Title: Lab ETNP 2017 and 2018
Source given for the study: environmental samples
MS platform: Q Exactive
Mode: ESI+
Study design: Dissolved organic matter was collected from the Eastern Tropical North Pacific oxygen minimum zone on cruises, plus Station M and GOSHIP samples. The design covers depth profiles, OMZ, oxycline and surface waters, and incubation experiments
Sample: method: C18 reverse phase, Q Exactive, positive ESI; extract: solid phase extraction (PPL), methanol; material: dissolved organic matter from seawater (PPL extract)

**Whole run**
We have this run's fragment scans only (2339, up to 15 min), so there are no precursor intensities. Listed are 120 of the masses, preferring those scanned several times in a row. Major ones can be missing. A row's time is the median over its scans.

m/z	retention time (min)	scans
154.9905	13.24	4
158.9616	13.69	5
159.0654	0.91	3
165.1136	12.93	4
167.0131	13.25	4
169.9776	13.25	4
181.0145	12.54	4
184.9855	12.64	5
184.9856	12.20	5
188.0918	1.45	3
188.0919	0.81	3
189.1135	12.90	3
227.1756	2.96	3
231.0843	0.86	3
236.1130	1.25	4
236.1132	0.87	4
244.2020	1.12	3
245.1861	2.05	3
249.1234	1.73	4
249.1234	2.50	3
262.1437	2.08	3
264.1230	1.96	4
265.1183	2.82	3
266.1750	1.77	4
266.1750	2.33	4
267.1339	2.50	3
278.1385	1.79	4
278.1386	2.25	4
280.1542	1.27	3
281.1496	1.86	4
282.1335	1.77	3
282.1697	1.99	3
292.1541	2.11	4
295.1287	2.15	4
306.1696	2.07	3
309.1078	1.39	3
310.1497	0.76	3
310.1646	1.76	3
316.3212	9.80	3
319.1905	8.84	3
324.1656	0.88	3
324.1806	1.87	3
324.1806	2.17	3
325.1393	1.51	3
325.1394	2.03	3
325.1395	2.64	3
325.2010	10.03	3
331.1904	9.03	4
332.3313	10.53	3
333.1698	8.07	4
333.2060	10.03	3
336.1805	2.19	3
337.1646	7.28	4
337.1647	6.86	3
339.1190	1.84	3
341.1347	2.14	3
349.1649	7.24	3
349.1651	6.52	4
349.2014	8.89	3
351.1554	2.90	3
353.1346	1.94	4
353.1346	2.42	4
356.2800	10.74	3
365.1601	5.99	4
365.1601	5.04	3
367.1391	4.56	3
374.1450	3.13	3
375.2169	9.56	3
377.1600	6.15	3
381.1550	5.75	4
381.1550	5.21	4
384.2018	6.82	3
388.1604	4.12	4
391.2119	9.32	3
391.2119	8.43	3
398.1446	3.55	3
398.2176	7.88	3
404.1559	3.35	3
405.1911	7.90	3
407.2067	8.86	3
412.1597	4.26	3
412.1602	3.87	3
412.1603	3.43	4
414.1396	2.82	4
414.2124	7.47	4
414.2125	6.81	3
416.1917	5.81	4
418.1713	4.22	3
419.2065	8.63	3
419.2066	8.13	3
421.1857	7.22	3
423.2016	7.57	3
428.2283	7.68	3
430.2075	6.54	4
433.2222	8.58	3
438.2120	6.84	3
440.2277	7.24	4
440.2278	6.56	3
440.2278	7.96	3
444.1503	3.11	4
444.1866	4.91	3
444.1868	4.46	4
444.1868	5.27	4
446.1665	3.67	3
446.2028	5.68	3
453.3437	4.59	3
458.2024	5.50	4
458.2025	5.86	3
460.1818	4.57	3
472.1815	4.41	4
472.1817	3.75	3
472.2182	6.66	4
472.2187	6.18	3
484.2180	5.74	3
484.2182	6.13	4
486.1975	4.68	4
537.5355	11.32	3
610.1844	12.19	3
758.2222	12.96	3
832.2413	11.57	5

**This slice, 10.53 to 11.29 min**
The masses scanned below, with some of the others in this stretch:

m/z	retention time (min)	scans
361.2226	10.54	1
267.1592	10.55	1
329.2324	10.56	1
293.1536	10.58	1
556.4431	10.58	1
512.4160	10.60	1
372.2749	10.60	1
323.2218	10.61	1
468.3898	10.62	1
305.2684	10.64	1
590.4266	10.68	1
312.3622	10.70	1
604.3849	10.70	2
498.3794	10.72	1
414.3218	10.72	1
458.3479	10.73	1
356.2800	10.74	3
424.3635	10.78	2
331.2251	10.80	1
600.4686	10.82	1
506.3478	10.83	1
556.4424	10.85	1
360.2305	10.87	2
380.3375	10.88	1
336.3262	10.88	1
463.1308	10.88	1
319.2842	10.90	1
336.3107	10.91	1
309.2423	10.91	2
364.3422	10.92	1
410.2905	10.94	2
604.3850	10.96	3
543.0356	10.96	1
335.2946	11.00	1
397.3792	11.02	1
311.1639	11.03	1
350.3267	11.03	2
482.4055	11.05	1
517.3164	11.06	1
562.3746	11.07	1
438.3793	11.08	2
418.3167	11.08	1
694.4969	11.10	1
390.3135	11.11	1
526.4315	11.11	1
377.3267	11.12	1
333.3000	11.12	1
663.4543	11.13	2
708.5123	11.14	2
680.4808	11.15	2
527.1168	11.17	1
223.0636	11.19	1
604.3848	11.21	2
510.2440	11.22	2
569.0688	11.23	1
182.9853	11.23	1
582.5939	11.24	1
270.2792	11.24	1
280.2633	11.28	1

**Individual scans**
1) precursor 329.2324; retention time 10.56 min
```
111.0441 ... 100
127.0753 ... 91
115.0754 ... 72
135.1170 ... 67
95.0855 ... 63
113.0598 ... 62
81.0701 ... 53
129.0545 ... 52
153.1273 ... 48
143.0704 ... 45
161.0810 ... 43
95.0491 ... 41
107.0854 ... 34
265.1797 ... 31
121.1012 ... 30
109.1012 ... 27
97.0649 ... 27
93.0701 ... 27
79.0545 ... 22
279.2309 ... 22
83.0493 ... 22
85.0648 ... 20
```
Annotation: The ion is C18H33O5+.
Assigned peaks:
- 265.1797 C16H25O3+
- 161.0810 C7H13O4+
- 153.1273 C10H17O+
- 143.0704 C7H11O3+
- 135.1170 C10H15+
- 129.0545 C6H9O3+
- 127.0753 C7H11O2+
- 121.1012 C9H13+
- 115.0754 C6H11O2+
- 113.0598 C6H9O2+
- 111.0441 C6H7O2+
- 109.1012 C8H13+
- 107.0854 C8H11+
- 97.0649 C6H9O+
- 95.0855 C7H11+
- 95.0491 C6H7O+
- 93.0701 C7H9+
- 85.0648 C5H9O+
- 83.0493 C5H7O+
- 81.0701 C6H9+
- 79.0545 C6H7+

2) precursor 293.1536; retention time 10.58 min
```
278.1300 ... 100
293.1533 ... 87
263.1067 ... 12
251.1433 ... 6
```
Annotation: The ion is C20H21O2+.
Assigned peaks:
- 293.1533 C20H21O2+ (precursor)
- 278.1300 C19H18O2+•
- 263.1067 C18H15O2+ loss of C2H6
- 251.1433 C18H19O+ loss of C2H2O

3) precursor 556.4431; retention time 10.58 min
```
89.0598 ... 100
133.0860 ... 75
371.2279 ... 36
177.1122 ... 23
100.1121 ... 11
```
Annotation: Likely Octaethylene glycol monododecyl ether, CCCCCCCCCCCCOCCOCCOCCOCCOCCOCCOCCOCCO or a close isomer (C28H58O9, [M+NH4]+). Class: Organooxygen compounds.
Assigned peaks:
- 371.2279 C16H35O9+
- 177.1122 C8H17O4+
- 133.0860 C6H13O3+
- 89.0598 C4H9O2+

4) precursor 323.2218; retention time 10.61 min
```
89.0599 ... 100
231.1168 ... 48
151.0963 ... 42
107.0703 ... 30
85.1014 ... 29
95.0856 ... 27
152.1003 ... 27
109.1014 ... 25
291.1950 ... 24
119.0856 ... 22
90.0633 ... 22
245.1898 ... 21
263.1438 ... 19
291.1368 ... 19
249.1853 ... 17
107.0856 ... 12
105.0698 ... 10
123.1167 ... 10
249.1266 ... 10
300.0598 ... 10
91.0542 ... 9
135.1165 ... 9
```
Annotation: Ion formula probably C19H31O4+.
Assigned peaks:
- 291.1950 C18H27O3+ loss of CH4O
- 249.1853 C16H25O2+ loss of C3H6O2
- 245.1898 C17H25O+ loss of C2H6O3
- 151.0963 C6H15O4+
- 135.1165 C10H15+
- 123.1167 C9H15+
- 119.0856 C9H11+
- 109.1014 C8H13+
- 107.0856 C8H11+
- 107.0703 C4H11O3+
- 105.0698 C8H9+
- 95.0856 C7H11+
- 91.0542 C7H7+
- 85.1014 C6H13+

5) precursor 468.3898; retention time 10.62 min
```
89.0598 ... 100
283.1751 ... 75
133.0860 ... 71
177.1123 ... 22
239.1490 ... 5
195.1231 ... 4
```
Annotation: Likely formula C24H50O7 ([M+NH4]+, ion C24H54NO7+). Class: Organooxygen compounds.
Assigned peaks:
- 283.1751 C12H27O7+
- 239.1490 C10H23O6+
- 195.1231 C8H19O5+
Structure candidates for C24H50O7 [M+NH4]+, most likely first:
- 0.38 Hexaethylene glycol monododecyl ether, CCCCCCCCCCCCOCCOCCOCCOCCOCCOCCO
- 0.05 CCCCCCCCCCC(C)OCCOCCOCCOCCOCCOCCO (in silico)
- 0.57 none of these

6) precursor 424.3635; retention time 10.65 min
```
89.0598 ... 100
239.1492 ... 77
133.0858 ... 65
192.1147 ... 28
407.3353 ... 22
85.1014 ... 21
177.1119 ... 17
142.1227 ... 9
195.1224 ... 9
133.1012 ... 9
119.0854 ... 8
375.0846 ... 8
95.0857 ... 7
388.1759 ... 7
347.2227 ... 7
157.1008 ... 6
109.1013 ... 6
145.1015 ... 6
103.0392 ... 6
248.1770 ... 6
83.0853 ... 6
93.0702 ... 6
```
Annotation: Likely Laureth-5, CCCCCCCCCCCCOCCOCCOCCOCCOCCO or a close isomer (C22H46O6, [M+NH4]+). Class: Organooxygen compounds.
Assigned peaks:
- 407.3353 C22H47O6+ loss of NH3
- 239.1492 C10H23O6+
- 195.1224 C8H19O5+
- 157.1008 C12H13+
- 145.1015 C11H13+
- 133.1012 C10H13+
- 119.0854 C9H11+
- 109.1013 C8H13+
- 103.0392 C4H7O3+
- 95.0857 C7H11+
- 93.0702 C7H9+
- 85.1014 C6H13+
- 83.0853 C6H11+

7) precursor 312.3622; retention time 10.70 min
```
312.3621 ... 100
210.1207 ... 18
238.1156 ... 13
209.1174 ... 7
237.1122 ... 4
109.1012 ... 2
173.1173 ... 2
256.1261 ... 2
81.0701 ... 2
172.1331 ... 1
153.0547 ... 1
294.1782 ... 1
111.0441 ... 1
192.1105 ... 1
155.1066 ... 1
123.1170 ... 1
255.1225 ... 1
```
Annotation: By mass alone: 111.0441 C6H7O2+, 109.1012 C8H13+, 81.0701 C6H9+.

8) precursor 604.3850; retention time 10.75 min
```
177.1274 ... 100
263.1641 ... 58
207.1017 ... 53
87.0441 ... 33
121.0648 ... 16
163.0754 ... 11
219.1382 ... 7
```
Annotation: [M+NH4]+ of C34H50O8, probably Cc1cc(CCC(=O)OCCOCCOCCOC(=O)CCc2cc(C)c(O)c(C(C)(C)C)c2)cc(C(C)(C)C)c1O. Class: Benzene and substituted derivatives.
Assigned peaks:
- 263.1641 C16H23O3+ (piece *CCOC(=O)CCc1cc(C)c(O)c(C(C)(C)C)c1)
- 219.1382 C14H19O2+ (piece *C(=O)CCc1cc(C)c(O)c(C(C)(C)C)c1)
- 207.1017 C12H15O3+
- 177.1274 C12H17O+ (piece *Cc1cc(C)c(O)c(C(C)(C)C)c1)
- 163.0754 C10H11O2+
- 121.0648 C8H9O+
- 87.0441 C4H7O2+
Structure candidates for C34H50O8 [M+NH4]+, most likely first:
- 0.85 Cc1cc(CCC(=O)OCCOCCOCCOC(=O)CCc2cc(C)c(O)c(C(C)(C)C)c2)cc(C(C)(C)C)c1O
- 0.15 none of these

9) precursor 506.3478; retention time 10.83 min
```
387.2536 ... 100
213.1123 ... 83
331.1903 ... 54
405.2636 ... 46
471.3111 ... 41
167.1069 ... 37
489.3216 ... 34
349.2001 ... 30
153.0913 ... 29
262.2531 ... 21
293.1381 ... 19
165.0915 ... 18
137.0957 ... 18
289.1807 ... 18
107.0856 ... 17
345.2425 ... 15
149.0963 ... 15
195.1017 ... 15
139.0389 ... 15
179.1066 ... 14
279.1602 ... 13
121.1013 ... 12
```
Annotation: The ion is C29H48NO6+.
Assigned peaks:
- 489.3216 C29H45O6+ loss of NH3
- 471.3111 C29H43O5+ loss of H2O + NH3
- 405.2636 C24H37O5+
- 387.2536 C24H35O4+
- 349.2001 C20H29O5+
- 345.2425 C22H33O3+
- 331.1903 C20H27O4+
- 293.1381 C16H21O5+
- 289.1807 C18H25O3+
- 279.1602 C16H23O4+
- 262.2531 C18H32N+
- 213.1123 C11H17O4+
- 195.1017 C11H15O3+
- 179.1066 C11H15O2+
- 167.1069 C10H15O2+
- 165.0915 C10H13O2+
- 153.0913 C9H13O2+
- 149.0963 C10H13O+
- 139.0389 C7H7O3+
- 137.0957 C9H13O+
- 121.1013 C9H13+
- 107.0856 C8H11+

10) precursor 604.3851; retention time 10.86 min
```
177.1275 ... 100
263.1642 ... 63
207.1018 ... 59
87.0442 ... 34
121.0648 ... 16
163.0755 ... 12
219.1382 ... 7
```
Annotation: [M+NH4]+ of C34H50O8, probably Cc1cc(CCC(=O)OCCOCCOCCOC(=O)CCc2cc(C)c(O)c(C(C)(C)C)c2)cc(C(C)(C)C)c1O. Class: Benzene and substituted derivatives.
Assigned peaks:
- 263.1642 C16H23O3+ (piece *CCOC(=O)CCc1cc(C)c(O)c(C(C)(C)C)c1)
- 219.1382 C14H19O2+ (piece *C(=O)CCc1cc(C)c(O)c(C(C)(C)C)c1)
- 207.1018 C12H15O3+
- 177.1275 C12H17O+ (piece *Cc1cc(C)c(O)c(C(C)(C)C)c1)
- 163.0755 C10H11O2+
- 121.0648 C8H9O+
- 87.0442 C4H7O2+
Structure candidates for C34H50O8 [M+NH4]+, most likely first:
- 0.85 Cc1cc(CCC(=O)OCCOCCOCCOC(=O)CCc2cc(C)c(O)c(C(C)(C)C)c2)cc(C(C)(C)C)c1O
- 0.15 none of these

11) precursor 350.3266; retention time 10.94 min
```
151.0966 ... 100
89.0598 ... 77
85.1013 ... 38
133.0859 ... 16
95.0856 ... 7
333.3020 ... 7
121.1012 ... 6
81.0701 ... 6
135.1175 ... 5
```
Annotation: Tentatively 2-[2-(2-tridecoxyethoxy)ethoxy]ethanol, CCCCCCCCCCCCCOCCOCCOCCO or a related isomer (C19H40O4, [M+NH4]+). Class: Organooxygen compounds.
Assigned peaks:
- 151.0966 C6H15O4+
- 135.1175 C10H15+
- 121.1012 C9H13+
- 95.0856 C7H11+
- 85.1013 C6H13+
- 81.0701 C6H9+

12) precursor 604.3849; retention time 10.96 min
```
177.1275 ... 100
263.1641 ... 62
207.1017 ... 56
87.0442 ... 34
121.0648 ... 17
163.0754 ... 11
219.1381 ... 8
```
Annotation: [M+NH4]+ of C34H50O8, probably Cc1cc(CCC(=O)OCCOCCOCCOC(=O)CCc2cc(C)c(O)c(C(C)(C)C)c2)cc(C(C)(C)C)c1O. Class: Benzene and substituted derivatives.
Assigned peaks:
- 263.1641 C16H23O3+ (piece *CCOC(=O)CCc1cc(C)c(O)c(C(C)(C)C)c1)
- 219.1381 C14H19O2+ (piece *C(=O)CCc1cc(C)c(O)c(C(C)(C)C)c1)
- 207.1017 C12H15O3+
- 177.1275 C12H17O+ (piece *Cc1cc(C)c(O)c(C(C)(C)C)c1)
- 163.0754 C10H11O2+
- 121.0648 C8H9O+
- 87.0442 C4H7O2+
Structure candidates for C34H50O8 [M+NH4]+, most likely first:
- 0.85 Cc1cc(CCC(=O)OCCOCCOCCOC(=O)CCc2cc(C)c(O)c(C(C)(C)C)c2)cc(C(C)(C)C)c1O
- 0.15 none of these

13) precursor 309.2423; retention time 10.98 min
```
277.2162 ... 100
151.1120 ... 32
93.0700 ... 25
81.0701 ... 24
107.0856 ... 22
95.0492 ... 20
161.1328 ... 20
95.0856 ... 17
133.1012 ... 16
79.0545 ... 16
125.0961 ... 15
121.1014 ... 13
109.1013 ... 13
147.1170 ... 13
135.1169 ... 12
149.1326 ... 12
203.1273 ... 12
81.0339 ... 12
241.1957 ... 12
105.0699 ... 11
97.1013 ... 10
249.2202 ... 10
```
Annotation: Probably FA 18:3;O methyl ester, C19H32O3, as [M+H]+.
Assigned peaks:
- 277.2162 C18H29O2+ loss of CH4O
- 249.2202 C17H29O+ loss of C2H4O2
- 241.1957 C18H25+
- 161.1328 C12H17+
- 151.1120 C10H15O+
- 149.1326 C11H17+
- 147.1170 C11H15+
- 135.1169 C10H15+
- 133.1012 C10H13+
- 125.0961 C8H13O+
- 121.1014 C9H13+
- 109.1013 C8H13+
- 107.0856 C8H11+
- 105.0699 C8H9+
- 97.1013 C7H13+
- 95.0856 C7H11+
- 95.0492 C6H7O+
- 93.0700 C7H9+
- 81.0701 C6H9+
- 81.0339 C5H5O+
- 79.0545 C6H7+

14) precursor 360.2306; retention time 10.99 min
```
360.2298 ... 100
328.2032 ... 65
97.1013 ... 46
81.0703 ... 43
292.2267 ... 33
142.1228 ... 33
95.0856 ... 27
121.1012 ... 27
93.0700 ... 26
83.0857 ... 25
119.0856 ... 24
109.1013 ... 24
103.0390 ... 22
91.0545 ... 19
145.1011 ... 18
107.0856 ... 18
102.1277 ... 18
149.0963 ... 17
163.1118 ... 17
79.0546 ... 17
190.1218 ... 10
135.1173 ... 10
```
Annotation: Precursor loses CH4O to 328.2032. By mass alone: 163.1118 C11H15O+, 149.0963 C10H13O+, 145.1011 C11H13+, 142.1228 C8H16NO+, 135.1173 C10H15+, 121.1012 C9H13+, 119.0856 C9H11+, 109.1013 C8H13+, 107.0856 C8H11+, 103.0390 C4H7O3+, 102.1277 C6H16N+, 97.1013 C7H13+, 95.0856 C7H11+, 93.0700 C7H9+, 91.0545 C7H7+, 83.0857 C6H11+, 81.0703 C6H9+, 79.0546 C6H7+. Candidate ion formulas, none certain: C18H35NO4P+ 0.12.

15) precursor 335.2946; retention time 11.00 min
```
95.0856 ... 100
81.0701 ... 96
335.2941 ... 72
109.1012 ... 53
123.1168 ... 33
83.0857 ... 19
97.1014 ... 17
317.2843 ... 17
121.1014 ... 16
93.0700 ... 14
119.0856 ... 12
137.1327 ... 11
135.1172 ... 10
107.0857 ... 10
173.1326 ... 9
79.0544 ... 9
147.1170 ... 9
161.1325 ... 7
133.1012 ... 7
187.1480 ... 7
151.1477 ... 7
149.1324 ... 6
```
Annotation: The ion is C22H39O2+.
Assigned peaks:
- 335.2941 C22H39O2+ (precursor)
- 317.2843 C22H37O+ loss of H2O
- 173.1326 C13H17+
- 161.1325 C12H17+
- 151.1477 C11H19+
- 149.1324 C11H17+
- 147.1170 C11H15+
- 137.1327 C10H17+
- 135.1172 C10H15+
- 133.1012 C10H13+
- 123.1168 C9H15+
- 121.1014 C9H13+
- 119.0856 C9H11+
- 109.1012 C8H13+
- 107.0857 C8H11+
- 97.1014 C7H13+
- 95.0856 C7H11+
- 93.0700 C7H9+
- 83.0857 C6H11+
- 81.0701 C6H9+
- 79.0544 C6H7+

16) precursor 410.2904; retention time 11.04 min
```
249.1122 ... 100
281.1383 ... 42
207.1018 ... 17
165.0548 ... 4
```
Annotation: Candidate ion formulas, none certain: C23H40NO5+ 0.10.

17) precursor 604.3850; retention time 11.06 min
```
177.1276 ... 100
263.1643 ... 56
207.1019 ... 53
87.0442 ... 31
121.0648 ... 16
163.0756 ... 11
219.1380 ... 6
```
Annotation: [M+NH4]+ of C34H50O8, probably Cc1cc(CCC(=O)OCCOCCOCCOC(=O)CCc2cc(C)c(O)c(C(C)(C)C)c2)cc(C(C)(C)C)c1O. Class: Benzene and substituted derivatives.
Assigned peaks:
- 263.1643 C16H23O3+ (piece *CCOC(=O)CCc1cc(C)c(O)c(C(C)(C)C)c1)
- 219.1380 C14H19O2+ (piece *C(=O)CCc1cc(C)c(O)c(C(C)(C)C)c1)
- 207.1019 C12H15O3+
- 177.1276 C12H17O+ (piece *Cc1cc(C)c(O)c(C(C)(C)C)c1)
- 163.0756 C10H11O2+
- 121.0648 C8H9O+
- 87.0442 C4H7O2+
Structure candidates for C34H50O8 [M+NH4]+, most likely first:
- 0.85 Cc1cc(CCC(=O)OCCOCCOCCOC(=O)CCc2cc(C)c(O)c(C(C)(C)C)c2)cc(C(C)(C)C)c1O
- 0.15 none of these

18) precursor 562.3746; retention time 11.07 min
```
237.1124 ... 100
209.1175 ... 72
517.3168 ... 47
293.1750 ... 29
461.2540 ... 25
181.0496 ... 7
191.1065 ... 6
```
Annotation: Precursor loses C2H7N to 517.3168. Candidate ion formulas, none certain: C32H52NO7+ 0.88. Under C32H52NO7+: assigned ions: 517.3168 C30H45O7+, 461.2540 C26H37O7+, 293.1750 C17H25O4+, 237.1124 C13H17O4+, 209.1175 C12H17O3+, 191.1065 C12H15O2+, 181.0496 C9H9O4+.

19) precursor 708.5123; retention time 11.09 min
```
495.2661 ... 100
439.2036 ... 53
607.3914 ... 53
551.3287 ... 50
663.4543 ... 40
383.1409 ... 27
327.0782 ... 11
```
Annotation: Precursor loses C2H7N to 663.4543. Candidate ion formulas, none certain: C44H71NO4P+ 0.12.

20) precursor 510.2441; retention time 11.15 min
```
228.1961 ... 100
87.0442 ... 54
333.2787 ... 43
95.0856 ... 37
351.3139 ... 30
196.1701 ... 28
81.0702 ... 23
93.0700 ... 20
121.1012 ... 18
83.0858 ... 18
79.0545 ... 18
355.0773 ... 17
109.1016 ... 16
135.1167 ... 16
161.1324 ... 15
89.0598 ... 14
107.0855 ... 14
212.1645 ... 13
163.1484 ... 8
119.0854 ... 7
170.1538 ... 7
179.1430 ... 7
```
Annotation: By mass alone: 163.1484 C12H19+, 161.1324 C12H17+, 135.1167 C10H15+, 121.1012 C9H13+, 119.0854 C9H11+, 109.1016 C8H13+, 107.0855 C8H11+, 95.0856 C7H11+, 93.0700 C7H9+, 89.0598 C4H9O2+, 87.0442 C4H7O2+, 83.0858 C6H11+, 81.0702 C6H9+, 79.0545 C6H7+. Candidate ion formulas, none certain: C24H36N3O9+ 0.13.

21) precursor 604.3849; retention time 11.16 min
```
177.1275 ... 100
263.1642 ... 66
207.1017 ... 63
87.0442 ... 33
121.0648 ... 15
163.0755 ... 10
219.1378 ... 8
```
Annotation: [M+NH4]+ of C34H50O8, probably Cc1cc(CCC(=O)OCCOCCOCCOC(=O)CCc2cc(C)c(O)c(C(C)(C)C)c2)cc(C(C)(C)C)c1O. Class: Benzene and substituted derivatives.
Assigned peaks:
- 263.1642 C16H23O3+ (piece *CCOC(=O)CCc1cc(C)c(O)c(C(C)(C)C)c1)
- 219.1378 C14H19O2+ (piece *C(=O)CCc1cc(C)c(O)c(C(C)(C)C)c1)
- 207.1017 C12H15O3+
- 177.1275 C12H17O+ (piece *Cc1cc(C)c(O)c(C(C)(C)C)c1)
- 163.0755 C10H11O2+
- 121.0648 C8H9O+
- 87.0442 C4H7O2+
Structure candidates for C34H50O8 [M+NH4]+, most likely first:
- 0.85 Cc1cc(CCC(=O)OCCOCCOCCOC(=O)CCc2cc(C)c(O)c(C(C)(C)C)c2)cc(C(C)(C)C)c1O
- 0.15 none of these

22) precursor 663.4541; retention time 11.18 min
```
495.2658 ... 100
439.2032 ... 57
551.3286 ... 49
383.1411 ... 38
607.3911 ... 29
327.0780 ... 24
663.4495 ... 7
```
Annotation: Level 2: Tris(2,4-di-tert-butylphenyl)phosphate | C42H63O4P | [M+H]+ | CC(C)(C)c1ccc(OP(=O)(Oc2ccc(C(C)(C)C)cc2C(C)(C)C)Oc2ccc(C(C)(C)C)cc2C(C)(C)C)c(C(C)(C)C)c1. Class: Organic acids and derivatives > Organic phosphoric acids and derivatives.
Assigned peaks:
- 663.4495 C42H64O4P+ (precursor)
- 607.3911 C38H56O4P+ loss of C4H8
- 551.3286 C34H48O4P+
- 495.2658 C30H40O4P+
- 439.2032 C26H32O4P+
- 383.1411 C22H24O4P+

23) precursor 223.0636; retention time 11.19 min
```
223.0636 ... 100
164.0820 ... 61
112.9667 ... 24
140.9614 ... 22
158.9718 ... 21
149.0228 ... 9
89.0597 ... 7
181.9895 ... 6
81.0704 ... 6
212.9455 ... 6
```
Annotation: Likely iron adduct ion: FeC8H18NONa+. This scan alone may not settle the call.

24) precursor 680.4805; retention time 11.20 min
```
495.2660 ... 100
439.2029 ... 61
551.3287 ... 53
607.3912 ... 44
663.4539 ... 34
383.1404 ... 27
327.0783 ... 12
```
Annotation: Appears at about the same time as scan 22, and together they fit one molecule, C42H63O4P, as [M+H]+ there and [M+NH4]+ here. [M+NH4]+ of C42H63O4P, probably Tris(2,4-di-tert-butylphenyl)phosphate, CC(C)(C)c1ccc(OP(=O)(Oc2ccc(C(C)(C)C)cc2C(C)(C)C)Oc2ccc(C(C)(C)C)cc2C(C)(C)C)c(C(C)(C)C)c1. Class: Organic phosphoric acids and derivatives.
Assigned peaks:
- 663.4539 C42H64O4P+ loss of NH3
- 607.3912 C38H56O4P+ loss of C4H11N
- 551.3287 C34H48O4P+
- 495.2660 C30H40O4P+
- 439.2029 C26H32O4P+
- 383.1404 C22H24O4P+
- 327.0783 C18H16O4P+
Structure candidates for C42H63O4P [M+NH4]+, most likely first:
- 0.84 Tris(2,4-di-tert-butylphenyl)phosphate, CC(C)(C)c1ccc(OP(=O)(Oc2ccc(C(C)(C)C)cc2C(C)(C)C)Oc2ccc(C(C)(C)C)cc2C(C)(C)C)c(C(C)(C)C)c1
- 0.16 none of these

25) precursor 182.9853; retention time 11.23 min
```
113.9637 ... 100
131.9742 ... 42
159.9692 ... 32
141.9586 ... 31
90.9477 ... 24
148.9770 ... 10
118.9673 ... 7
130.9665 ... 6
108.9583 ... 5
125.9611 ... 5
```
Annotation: Likely iron adduct ion: FeC5H7N2O2+.

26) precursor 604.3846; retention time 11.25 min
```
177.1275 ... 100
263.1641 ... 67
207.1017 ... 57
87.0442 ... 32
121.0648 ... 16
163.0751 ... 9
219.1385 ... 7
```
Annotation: [M+NH4]+ of C34H50O8, probably Cc1cc(CCC(=O)OCCOCCOCCOC(=O)CCc2cc(C)c(O)c(C(C)(C)C)c2)cc(C(C)(C)C)c1O. Class: Benzene and substituted derivatives.
Assigned peaks:
- 263.1641 C16H23O3+ (piece *CCOC(=O)CCc1cc(C)c(O)c(C(C)(C)C)c1)
- 219.1385 C14H19O2+ (piece *C(=O)CCc1cc(C)c(O)c(C(C)(C)C)c1)
- 207.1017 C12H15O3+
- 177.1275 C12H17O+ (piece *Cc1cc(C)c(O)c(C(C)(C)C)c1)
- 163.0751 C10H11O2+
- 121.0648 C8H9O+
- 87.0442 C4H7O2+
Structure candidates for C34H50O8 [M+NH4]+, most likely first:
- 0.85 Cc1cc(CCC(=O)OCCOCCOCCOC(=O)CCc2cc(C)c(O)c(C(C)(C)C)c2)cc(C(C)(C)C)c1O
- 0.15 none of these

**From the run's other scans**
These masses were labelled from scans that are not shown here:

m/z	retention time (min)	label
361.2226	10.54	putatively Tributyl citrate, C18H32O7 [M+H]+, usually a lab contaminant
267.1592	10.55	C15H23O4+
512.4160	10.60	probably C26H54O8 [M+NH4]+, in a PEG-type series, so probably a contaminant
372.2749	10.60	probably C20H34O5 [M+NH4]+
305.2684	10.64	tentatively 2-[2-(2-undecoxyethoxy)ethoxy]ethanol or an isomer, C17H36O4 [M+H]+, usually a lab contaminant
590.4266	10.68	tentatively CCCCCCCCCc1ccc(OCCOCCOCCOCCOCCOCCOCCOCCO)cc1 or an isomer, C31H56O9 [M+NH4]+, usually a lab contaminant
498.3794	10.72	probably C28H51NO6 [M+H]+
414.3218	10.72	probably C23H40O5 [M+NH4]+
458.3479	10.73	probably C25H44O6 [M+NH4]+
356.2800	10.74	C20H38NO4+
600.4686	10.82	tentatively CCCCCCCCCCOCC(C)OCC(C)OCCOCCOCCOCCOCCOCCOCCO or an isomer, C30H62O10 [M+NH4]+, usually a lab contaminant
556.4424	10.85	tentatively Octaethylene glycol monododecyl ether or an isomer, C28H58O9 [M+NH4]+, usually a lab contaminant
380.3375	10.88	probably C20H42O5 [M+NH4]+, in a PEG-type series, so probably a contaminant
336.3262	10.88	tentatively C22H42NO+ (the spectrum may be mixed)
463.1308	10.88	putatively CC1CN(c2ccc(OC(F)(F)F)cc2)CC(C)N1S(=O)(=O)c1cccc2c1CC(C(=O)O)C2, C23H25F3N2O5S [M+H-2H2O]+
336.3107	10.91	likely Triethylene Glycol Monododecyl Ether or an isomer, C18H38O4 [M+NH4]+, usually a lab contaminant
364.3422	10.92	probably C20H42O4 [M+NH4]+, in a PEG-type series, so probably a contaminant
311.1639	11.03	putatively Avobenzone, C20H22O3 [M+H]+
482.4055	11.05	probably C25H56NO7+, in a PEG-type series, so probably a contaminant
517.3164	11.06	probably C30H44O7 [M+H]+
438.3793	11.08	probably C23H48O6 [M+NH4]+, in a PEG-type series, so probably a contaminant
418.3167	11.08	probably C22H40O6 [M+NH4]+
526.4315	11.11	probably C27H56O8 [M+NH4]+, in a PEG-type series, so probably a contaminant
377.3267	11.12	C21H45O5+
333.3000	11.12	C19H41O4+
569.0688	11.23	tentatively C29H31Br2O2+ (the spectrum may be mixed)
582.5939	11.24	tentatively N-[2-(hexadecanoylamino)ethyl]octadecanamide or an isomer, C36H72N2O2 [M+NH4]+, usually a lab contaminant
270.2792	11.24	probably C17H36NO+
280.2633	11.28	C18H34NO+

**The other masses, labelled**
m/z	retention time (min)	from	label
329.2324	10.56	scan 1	C18H33O5+
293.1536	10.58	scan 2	C20H21O2+
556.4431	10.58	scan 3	likely Octaethylene glycol monododecyl ether or an isomer, C28H58O9 [M+NH4]+, usually a lab contaminant
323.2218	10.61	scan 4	tentatively C19H31O4+
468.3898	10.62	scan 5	probably C24H50O7 [M+NH4]+, in a PEG-type series, so probably a contaminant
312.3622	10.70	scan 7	unknown
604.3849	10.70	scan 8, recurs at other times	likely Cc1cc(CCC(=O)OCCOCCOCCOC(=O)CCc2cc(C)c(O)c(C(C)(C)C)c2)cc(C(C)(C)C)c1O, C34H50O8 [M+NH4]+, usually a lab contaminant (perhaps background, or a peak's tail)
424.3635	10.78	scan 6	likely Laureth-5 or an isomer, C22H46O6 [M+NH4]+, usually a lab contaminant
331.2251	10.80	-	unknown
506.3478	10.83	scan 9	C29H48NO6+
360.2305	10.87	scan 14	unknown
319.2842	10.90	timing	probably [M+H]+ of the molecule that gives 336.3107 (likely Triethylene Glycol Monododecyl Ether or an isomer), usually a lab contaminant
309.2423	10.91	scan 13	likely FA 18:3;O methyl ester, C19H32O3 [M+H]+
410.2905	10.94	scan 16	unknown
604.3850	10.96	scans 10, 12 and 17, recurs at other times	likely Cc1cc(CCC(=O)OCCOCCOCCOC(=O)CCc2cc(C)c(O)c(C(C)(C)C)c2)cc(C(C)(C)C)c1O, C34H50O8 [M+NH4]+, usually a lab contaminant (perhaps background, or a peak's tail)
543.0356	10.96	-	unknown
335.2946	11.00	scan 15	C22H39O2+
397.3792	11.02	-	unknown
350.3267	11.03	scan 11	tentatively 2-[2-(2-tridecoxyethoxy)ethoxy]ethanol or an isomer, C19H40O4 [M+NH4]+, usually a lab contaminant
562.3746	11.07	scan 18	unknown
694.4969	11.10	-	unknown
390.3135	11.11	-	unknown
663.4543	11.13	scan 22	putatively Tris(2,4-di-tert-butylphenyl)phosphate, C42H63O4P [M+H]+, usually a lab contaminant
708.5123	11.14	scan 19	unknown
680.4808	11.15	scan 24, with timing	probably [M+NH4]+ of the molecule that gives 663.4543 (putatively Tris(2,4-di-tert-butylphenyl)phosphate), usually a lab contaminant
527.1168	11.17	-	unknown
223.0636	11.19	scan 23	probably an iron adduct ion
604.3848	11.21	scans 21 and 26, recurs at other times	likely Cc1cc(CCC(=O)OCCOCCOCCOC(=O)CCc2cc(C)c(O)c(C(C)(C)C)c2)cc(C(C)(C)C)c1O, C34H50O8 [M+NH4]+, usually a lab contaminant (perhaps background, or a peak's tail)
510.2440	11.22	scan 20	unknown
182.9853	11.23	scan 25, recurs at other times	probably an iron adduct ion (perhaps background, or a peak's tail)

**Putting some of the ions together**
- At 10.91 min, 2 masses probably come from one molecule, likely Triethylene Glycol Monododecyl Ether or an isomer (C18H38O4), usually a lab contaminant: 336.3107 [M+NH4]+ and 319.2842 [M+H]+.
- At 11.13 min, 2 masses probably come from one molecule, putatively Tris(2,4-di-tert-butylphenyl)phosphate (C42H63O4P), usually a lab contaminant: 663.4543 [M+H]+ and 680.4808 [M+NH4]+.